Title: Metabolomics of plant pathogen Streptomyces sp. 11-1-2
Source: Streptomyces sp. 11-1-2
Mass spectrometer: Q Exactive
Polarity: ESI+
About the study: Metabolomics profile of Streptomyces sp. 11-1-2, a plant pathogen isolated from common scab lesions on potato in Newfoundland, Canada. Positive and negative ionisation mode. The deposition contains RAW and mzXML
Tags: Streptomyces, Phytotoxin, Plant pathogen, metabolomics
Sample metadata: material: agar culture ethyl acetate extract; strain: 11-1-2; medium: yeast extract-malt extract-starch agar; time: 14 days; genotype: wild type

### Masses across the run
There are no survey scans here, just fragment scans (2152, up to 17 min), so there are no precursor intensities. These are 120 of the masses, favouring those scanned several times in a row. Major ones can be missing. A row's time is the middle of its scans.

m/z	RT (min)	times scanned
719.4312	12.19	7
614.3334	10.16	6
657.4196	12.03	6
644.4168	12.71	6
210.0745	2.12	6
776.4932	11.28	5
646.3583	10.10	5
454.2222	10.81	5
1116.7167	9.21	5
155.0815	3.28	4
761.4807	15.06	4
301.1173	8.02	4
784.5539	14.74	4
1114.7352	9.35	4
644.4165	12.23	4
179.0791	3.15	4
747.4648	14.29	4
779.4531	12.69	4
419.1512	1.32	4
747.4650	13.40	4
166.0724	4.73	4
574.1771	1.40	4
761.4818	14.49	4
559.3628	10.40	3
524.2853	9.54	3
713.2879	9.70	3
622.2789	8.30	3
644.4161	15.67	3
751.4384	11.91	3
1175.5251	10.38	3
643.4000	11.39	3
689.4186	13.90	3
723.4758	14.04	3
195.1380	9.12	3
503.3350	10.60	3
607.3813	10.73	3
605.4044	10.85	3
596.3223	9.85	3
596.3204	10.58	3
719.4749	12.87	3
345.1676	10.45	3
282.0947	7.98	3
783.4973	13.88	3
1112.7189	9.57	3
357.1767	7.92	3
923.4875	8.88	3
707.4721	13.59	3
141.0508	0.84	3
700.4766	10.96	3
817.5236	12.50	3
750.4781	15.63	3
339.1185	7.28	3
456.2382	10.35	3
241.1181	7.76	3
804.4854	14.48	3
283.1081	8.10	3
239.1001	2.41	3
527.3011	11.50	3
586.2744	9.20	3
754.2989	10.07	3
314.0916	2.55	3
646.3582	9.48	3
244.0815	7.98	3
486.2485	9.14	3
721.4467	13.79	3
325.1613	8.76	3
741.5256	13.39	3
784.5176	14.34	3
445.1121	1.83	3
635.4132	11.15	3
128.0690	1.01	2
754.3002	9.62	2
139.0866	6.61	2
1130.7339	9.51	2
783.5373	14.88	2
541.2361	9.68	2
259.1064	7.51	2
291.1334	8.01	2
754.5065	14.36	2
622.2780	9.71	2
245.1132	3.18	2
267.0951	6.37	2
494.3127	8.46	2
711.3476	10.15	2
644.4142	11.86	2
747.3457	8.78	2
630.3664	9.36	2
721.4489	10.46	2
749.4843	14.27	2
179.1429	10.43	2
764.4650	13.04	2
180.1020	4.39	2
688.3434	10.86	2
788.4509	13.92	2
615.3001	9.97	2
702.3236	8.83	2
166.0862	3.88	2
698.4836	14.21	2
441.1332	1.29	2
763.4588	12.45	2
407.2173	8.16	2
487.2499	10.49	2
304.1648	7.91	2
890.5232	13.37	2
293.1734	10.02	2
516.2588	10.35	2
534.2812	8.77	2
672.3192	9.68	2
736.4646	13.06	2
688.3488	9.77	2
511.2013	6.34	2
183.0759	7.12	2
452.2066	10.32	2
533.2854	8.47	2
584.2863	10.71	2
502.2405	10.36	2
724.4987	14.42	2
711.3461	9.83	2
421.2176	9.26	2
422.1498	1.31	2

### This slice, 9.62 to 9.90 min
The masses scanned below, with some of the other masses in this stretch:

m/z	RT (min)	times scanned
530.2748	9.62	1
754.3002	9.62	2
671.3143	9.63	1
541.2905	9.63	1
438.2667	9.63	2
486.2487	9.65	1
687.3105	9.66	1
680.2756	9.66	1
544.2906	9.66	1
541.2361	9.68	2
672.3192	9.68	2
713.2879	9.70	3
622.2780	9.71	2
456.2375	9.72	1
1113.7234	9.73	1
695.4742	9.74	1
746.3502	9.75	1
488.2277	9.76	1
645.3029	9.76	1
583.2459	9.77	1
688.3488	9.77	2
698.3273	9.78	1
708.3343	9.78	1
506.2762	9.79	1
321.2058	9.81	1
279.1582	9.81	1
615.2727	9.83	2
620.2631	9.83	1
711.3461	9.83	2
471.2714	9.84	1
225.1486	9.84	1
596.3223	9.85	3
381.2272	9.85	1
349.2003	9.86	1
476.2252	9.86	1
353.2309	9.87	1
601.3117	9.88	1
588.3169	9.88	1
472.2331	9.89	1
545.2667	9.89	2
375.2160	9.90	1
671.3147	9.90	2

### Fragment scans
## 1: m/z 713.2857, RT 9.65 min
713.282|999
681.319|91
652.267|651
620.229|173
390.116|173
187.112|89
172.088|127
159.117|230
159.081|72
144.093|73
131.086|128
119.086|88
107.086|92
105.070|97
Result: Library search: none. No formula scored well. Low-mass fragments fit 159.117 C12H15+, 131.086 C10H11+, 119.086 C9H11+, 107.086 C8H11+, 105.070 C8H9+.

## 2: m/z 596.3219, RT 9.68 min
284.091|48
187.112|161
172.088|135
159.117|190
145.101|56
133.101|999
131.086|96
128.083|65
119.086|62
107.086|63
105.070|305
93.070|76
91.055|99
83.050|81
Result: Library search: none. Ranked ion formulas (unconfirmed): C34H46NO8+, score 0.82. The first would be C34H45NO8 as [M+H]+. Under C34H46NO8+: assigned ions: 284.091 C16H14NO4+, 187.112 C13H15O+, 159.117 C12H15+, 145.101 C11H13+, 133.101 C10H13+, 131.086 C10H11+, 119.086 C9H11+, 107.086 C8H11+, 105.070 C8H9+, 93.070 C7H9+, 91.055 C7H7+, 83.050 C5H7O+.

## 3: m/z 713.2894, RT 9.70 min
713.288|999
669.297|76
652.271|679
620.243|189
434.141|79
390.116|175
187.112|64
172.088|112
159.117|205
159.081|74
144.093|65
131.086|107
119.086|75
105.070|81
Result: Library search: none. No formula scored well. Low-mass fragments fit 159.117 C12H15+, 131.086 C10H11+, 119.086 C9H11+, 105.070 C8H9+.

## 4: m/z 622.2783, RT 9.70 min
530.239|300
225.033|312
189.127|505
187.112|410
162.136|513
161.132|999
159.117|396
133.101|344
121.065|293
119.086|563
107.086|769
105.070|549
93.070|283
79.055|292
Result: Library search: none. No formula scored well. Low-mass fragments fit 161.132 C12H17+, 159.117 C12H15+, 133.101 C10H13+, 121.065 C8H9O+, 119.086 C9H11+, 107.086 C8H11+, 105.070 C8H9+, 93.070 C7H9+, 79.055 C6H7+.

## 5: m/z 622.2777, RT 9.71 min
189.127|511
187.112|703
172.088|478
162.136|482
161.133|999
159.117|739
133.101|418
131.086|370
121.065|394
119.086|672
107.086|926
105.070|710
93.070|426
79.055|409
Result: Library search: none. Ranked ion formulas (unconfirmed): C31H45NO10P+, score 0.16. Low-mass fragments fit 161.133 C12H17+, 159.117 C12H15+, 133.101 C10H13+, 131.086 C10H11+, 121.065 C8H9O+, 119.086 C9H11+, 107.086 C8H11+, 105.070 C8H9+, 93.070 C7H9+.

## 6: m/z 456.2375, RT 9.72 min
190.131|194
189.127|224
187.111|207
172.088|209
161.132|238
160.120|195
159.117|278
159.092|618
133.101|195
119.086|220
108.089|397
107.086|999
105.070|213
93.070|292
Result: Ion formula C26H34NO6+; adduct and structure open.
Peak formulas, by exact mass: m/z 93.070 C7H9+ | m/z 105.070 C8H9+ | m/z 107.086 C8H11+ | m/z 119.086 C9H11+ | m/z 133.101 C10H13+ | m/z 159.117 C12H15+ | m/z 161.132 C12H17+ | m/z 172.088 C12H12O+• | m/z 187.111 C13H15O+ | m/z 189.127 C13H17O+

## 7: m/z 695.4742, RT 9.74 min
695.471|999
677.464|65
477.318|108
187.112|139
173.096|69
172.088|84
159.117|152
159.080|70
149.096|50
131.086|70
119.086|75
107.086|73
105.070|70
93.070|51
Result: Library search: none. No formula scored well. Neutral losses: H2O to 677.464. Low-mass fragments fit 159.117 C12H15+, 159.080 C11H11O+, 149.096 C10H13O+, 131.086 C10H11+, 119.086 C9H11+, 107.086 C8H11+, 105.070 C8H9+, 93.070 C7H9+.

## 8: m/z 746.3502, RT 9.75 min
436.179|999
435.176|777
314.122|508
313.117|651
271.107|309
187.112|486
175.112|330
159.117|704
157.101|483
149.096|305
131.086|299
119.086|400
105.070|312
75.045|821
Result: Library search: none. No formula scored well. Low-mass fragments fit 159.117 C12H15+, 157.101 C12H13+, 149.096 C10H13O+, 131.086 C10H11+, 119.086 C9H11+, 105.070 C8H9+.

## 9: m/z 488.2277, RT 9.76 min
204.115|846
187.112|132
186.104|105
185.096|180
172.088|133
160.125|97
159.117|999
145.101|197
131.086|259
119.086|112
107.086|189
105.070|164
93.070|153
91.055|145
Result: Level 4: C26H34NO8+.
Peak formulas, by exact mass: m/z 91.055 C7H7+ | m/z 93.070 C7H9+ | m/z 105.070 C8H9+ | m/z 107.086 C8H11+ | m/z 119.086 C9H11+ | m/z 131.086 C10H11+ | m/z 145.101 C11H13+ | m/z 159.117 C12H15+ | m/z 172.088 C12H12O+• | m/z 185.096 C13H13O+ | m/z 186.104 C13H14O+• | m/z 187.112 C13H15O+ | m/z 204.115 C13H16O2+•

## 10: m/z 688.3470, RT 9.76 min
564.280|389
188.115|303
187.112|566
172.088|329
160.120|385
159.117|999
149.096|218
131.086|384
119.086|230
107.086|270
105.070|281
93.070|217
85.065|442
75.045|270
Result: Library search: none. No formula scored well. Low-mass fragments fit 159.117 C12H15+, 149.096 C10H13O+, 131.086 C10H11+, 119.086 C9H11+, 107.086 C8H11+, 105.070 C8H9+, 93.070 C7H9+, 85.065 C5H9O+.

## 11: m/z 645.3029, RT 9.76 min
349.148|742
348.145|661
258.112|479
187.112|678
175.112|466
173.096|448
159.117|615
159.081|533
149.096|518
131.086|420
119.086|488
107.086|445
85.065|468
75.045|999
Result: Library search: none. No formula scored well. Low-mass fragments fit 159.117 C12H15+, 149.096 C10H13O+, 131.086 C10H11+, 119.086 C9H11+, 107.086 C8H11+, 85.065 C5H9O+.

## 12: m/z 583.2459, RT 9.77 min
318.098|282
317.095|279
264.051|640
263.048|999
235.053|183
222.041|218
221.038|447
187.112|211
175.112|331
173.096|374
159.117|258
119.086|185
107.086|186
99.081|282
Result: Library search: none. No formula scored well. Low-mass fragments fit 173.096 C12H13O+, 159.117 C12H15+, 119.086 C9H11+, 107.086 C8H11+, 99.081 C6H11O+.

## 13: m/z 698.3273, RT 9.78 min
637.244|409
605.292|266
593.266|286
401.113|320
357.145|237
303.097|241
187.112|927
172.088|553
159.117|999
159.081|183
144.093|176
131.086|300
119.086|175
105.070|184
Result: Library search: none. No formula scored well. Low-mass fragments fit 159.117 C12H15+, 131.086 C10H11+, 119.086 C9H11+, 105.070 C8H9+.

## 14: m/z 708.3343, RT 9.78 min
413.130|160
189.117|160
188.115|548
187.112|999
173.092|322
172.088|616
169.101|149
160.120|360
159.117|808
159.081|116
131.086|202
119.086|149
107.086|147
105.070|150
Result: Best ion formula, uncertain: C34H50N3O13+.
Peak formulas, by exact mass: m/z 105.070 C8H9+ | m/z 107.086 C8H11+ | m/z 119.086 C9H11+ | m/z 131.086 C10H11+ | m/z 159.081 C11H11O+ | m/z 159.117 C12H15+ | m/z 169.101 C13H13+ | m/z 172.088 C12H12O+• | m/z 173.092 C7H13N2O3+ | m/z 187.112 C13H15O+ | m/z 413.130 C15H25O13+

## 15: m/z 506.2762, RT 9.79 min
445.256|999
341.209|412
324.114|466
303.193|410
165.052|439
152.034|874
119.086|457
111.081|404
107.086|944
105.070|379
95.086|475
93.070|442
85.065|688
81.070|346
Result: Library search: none. No formula scored well. Low-mass fragments fit 152.034 C7H6NO3+, 119.086 C9H11+, 111.081 C7H11O+, 107.086 C8H11+, 105.070 C8H9+, 95.086 C7H11+, 93.070 C7H9+, 85.065 C5H9O+, 81.070 C6H9+.

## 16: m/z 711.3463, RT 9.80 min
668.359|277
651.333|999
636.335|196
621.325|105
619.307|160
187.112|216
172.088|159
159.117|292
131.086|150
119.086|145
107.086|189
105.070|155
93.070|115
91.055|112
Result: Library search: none. No formula scored well. Low-mass fragments fit 159.117 C12H15+, 131.086 C10H11+, 119.086 C9H11+, 107.086 C8H11+, 105.070 C8H9+, 93.070 C7H9+, 91.055 C7H7+.

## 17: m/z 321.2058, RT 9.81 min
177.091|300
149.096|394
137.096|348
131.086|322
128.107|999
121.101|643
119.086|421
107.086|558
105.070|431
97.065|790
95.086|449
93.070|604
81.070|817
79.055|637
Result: Ion formula C19H29O4+; adduct and structure open.
Peak formulas, by exact mass: m/z 79.055 C6H7+ | m/z 81.070 C6H9+ | m/z 93.070 C7H9+ | m/z 95.086 C7H11+ | m/z 97.065 C6H9O+ | m/z 105.070 C8H9+ | m/z 107.086 C8H11+ | m/z 119.086 C9H11+ | m/z 121.101 C9H13+ | m/z 131.086 C10H11+ | m/z 137.096 C9H13O+ | m/z 149.096 C10H13O+ | m/z 177.091 C11H13O2+

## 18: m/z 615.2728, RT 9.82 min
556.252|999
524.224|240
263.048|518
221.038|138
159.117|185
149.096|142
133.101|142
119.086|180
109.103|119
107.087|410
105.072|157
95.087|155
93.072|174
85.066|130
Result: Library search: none. No formula scored well. Low-mass fragments fit 159.117 C12H15+, 149.096 C10H13O+, 133.101 C10H13+, 119.086 C9H11+.

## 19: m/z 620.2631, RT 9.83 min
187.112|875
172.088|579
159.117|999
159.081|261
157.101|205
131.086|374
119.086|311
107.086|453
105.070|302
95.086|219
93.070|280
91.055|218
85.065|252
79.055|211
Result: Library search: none. Ranked ion formulas (unconfirmed): C30H42N3O9S+, score 0.14; C38H38NO7+, score 0.09. Low-mass fragments fit 159.117 C12H15+, 157.101 C12H13+, 131.086 C10H11+, 119.086 C9H11+, 107.086 C8H11+, 105.070 C8H9+, 95.086 C7H11+, 93.070 C7H9+, 91.055 C7H7+, 85.065 C5H9O+. Often a marker: 91.055 (benzyl or tropylium); isomers are possible.

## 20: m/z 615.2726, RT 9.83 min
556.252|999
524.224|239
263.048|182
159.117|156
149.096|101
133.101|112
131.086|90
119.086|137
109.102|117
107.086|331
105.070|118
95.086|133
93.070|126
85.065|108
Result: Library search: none. No formula scored well. Low-mass fragments fit 159.117 C12H15+, 149.096 C10H13O+, 133.101 C10H13+, 131.086 C10H11+, 119.086 C9H11+, 109.102 C8H13+, 107.086 C8H11+, 105.070 C8H9+, 95.086 C7H11+, 93.070 C7H9+, 85.065 C5H9O+.

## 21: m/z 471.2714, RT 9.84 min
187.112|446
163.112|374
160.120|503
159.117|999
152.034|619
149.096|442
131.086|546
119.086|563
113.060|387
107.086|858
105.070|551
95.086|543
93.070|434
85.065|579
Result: Ion formula C26H40NaO6+; adduct and structure open.
Peak formulas, by exact mass: m/z 85.065 C5H9O+ | m/z 93.070 C7H9+ | m/z 95.086 C7H11+ | m/z 105.070 C8H9+ | m/z 107.086 C8H11+ | m/z 113.060 C6H9O2+ | m/z 119.086 C9H11+ | m/z 131.086 C10H11+ | m/z 149.096 C10H13O+ | m/z 159.117 C12H15+ | m/z 163.112 C11H15O+ | m/z 187.112 C13H15O+

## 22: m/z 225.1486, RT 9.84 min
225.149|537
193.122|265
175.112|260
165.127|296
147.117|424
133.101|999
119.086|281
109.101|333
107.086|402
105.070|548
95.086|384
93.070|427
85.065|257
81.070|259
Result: Likely formula C13H20O3 ([M+H]+, ion C13H21O3+).
Candidates for C13H20O3 [M+H]+, with the chance of each: Methyl jasmonate, CCC=CCC1C(=O)CCC1CC(=O)OC (20%) | something else (80%)
Peak formulas, by exact mass: m/z 81.070 C6H9+ | m/z 85.065 C5H9O+ | m/z 93.070 C7H9+ | m/z 95.086 C7H11+ | m/z 105.070 C8H9+ | m/z 107.086 C8H11+ | m/z 109.101 C8H13+ | m/z 119.086 C9H11+ | m/z 133.101 C10H13+ (C3H8O3 lost) | m/z 147.117 C11H15+ (C2H6O3 lost) | m/z 165.127 C11H17O+ (C2H4O2 lost) | m/z 175.112 C12H15O+ | m/z 193.122 C12H17O2+ (CH4O lost) | m/z 225.149 precursor

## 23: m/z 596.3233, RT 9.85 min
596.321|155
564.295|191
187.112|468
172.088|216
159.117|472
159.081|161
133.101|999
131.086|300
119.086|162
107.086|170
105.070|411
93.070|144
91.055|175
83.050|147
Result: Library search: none. Ranked ion formulas (unconfirmed): C34H46NO8+, score 0.16. Low-mass fragments fit 159.117 C12H15+, 133.101 C10H13+, 131.086 C10H11+, 119.086 C9H11+, 107.086 C8H11+, 105.070 C8H9+, 93.070 C7H9+, 91.055 C7H7+, 83.050 C5H7O+. Often a marker: 91.055 (benzyl or tropylium); isomers are possible.

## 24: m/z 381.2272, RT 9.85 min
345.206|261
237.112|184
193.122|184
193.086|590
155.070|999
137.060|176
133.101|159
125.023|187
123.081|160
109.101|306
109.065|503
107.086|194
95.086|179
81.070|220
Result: Ion formula C21H33O6+; adduct and structure open.
Peak formulas, by exact mass: m/z 81.070 C6H9+ | m/z 95.086 C7H11+ | m/z 107.086 C8H11+ | m/z 109.065 C7H9O+ | m/z 109.101 C8H13+ | m/z 123.081 C8H11O+ | m/z 125.023 C6H5O3+ | m/z 133.101 C10H13+ | m/z 137.060 C8H9O2+ | m/z 155.070 C8H11O3+ | m/z 193.086 C11H13O3+ | m/z 193.122 C12H17O2+ | m/z 237.112 C13H17O4+ | m/z 345.206 C21H29O4+ (2 H2O lost)

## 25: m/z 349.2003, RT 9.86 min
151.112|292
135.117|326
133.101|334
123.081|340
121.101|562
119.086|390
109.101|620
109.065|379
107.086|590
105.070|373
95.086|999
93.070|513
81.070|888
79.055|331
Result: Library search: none. Ranked ion formulas (unconfirmed): C20H29O5+, score 0.62. Under C20H29O5+: fragments: 151.112 C10H15O+, 135.117 C10H15+, 133.101 C10H13+, 123.081 C8H11O+, 121.101 C9H13+, 119.086 C9H11+, 109.101 C8H13+, 109.065 C7H9O+, 107.086 C8H11+, 105.070 C8H9+, 95.086 C7H11+, 93.070 C7H9+, 81.070 C6H9+, 79.055 C6H7+.

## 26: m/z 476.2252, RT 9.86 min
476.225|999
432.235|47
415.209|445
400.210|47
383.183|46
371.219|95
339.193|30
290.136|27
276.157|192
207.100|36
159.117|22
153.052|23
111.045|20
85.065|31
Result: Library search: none. Ranked ion formulas (unconfirmed): C23H35NNaO8+, score 0.16. Neutral losses: CO2 to 432.235. Low-mass fragments fit 85.065 C5H9O+.

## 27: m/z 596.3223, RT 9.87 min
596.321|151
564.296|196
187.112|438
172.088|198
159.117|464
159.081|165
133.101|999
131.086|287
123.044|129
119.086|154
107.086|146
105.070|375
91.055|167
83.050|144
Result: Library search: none. Ranked ion formulas (unconfirmed): C34H46NO8+, score 0.70. Under C34H46NO8+: fragment formulas: 564.296 C33H42NO7+, 187.112 C13H15O+, 159.117 C12H15+, 159.081 C11H11O+, 133.101 C10H13+, 131.086 C10H11+, 123.044 C7H7O2+, 119.086 C9H11+, 107.086 C8H11+, 105.070 C8H9+, 91.055 C7H7+, 83.050 C5H7O+. Neutral losses: CH4O to 564.296.

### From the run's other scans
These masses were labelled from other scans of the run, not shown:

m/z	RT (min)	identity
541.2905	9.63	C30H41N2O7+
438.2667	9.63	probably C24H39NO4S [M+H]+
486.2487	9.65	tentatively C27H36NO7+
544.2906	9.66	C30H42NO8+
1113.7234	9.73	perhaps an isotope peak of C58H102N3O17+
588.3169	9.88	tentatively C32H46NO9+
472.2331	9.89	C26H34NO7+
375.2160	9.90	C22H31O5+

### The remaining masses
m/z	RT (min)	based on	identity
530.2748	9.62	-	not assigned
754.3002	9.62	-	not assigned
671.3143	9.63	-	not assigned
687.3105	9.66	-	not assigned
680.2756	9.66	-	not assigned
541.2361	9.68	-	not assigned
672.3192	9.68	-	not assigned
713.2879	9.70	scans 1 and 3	not assigned
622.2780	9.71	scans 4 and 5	not assigned
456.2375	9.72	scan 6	C26H34NO6+
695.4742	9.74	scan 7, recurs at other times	not assigned (perhaps background, or a peak's tail)
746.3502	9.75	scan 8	not assigned
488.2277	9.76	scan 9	C26H34NO8+
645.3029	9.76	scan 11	not assigned
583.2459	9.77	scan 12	not assigned
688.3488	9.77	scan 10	not assigned
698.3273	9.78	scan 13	not assigned
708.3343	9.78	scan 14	tentatively C34H50N3O13+
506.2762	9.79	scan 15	not assigned
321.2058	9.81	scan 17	C19H29O4+
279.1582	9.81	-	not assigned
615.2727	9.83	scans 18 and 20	not assigned
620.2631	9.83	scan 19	not assigned
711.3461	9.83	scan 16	not assigned
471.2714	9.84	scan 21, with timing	probably [2M+Na]+ of the molecule that gives 225.1486 (C13H20O3)
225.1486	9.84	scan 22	probably C13H20O3 [M+H]+
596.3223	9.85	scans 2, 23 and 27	not assigned
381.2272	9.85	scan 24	C21H33O6+
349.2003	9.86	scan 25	not assigned
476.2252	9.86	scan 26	not assigned
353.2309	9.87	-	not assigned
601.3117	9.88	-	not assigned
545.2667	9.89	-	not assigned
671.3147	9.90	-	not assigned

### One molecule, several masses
- At 9.84 min, 2 masses probably come from one molecule, C13H20O3: 225.1486 [M+H]+ and 471.2714 [2M+Na]+.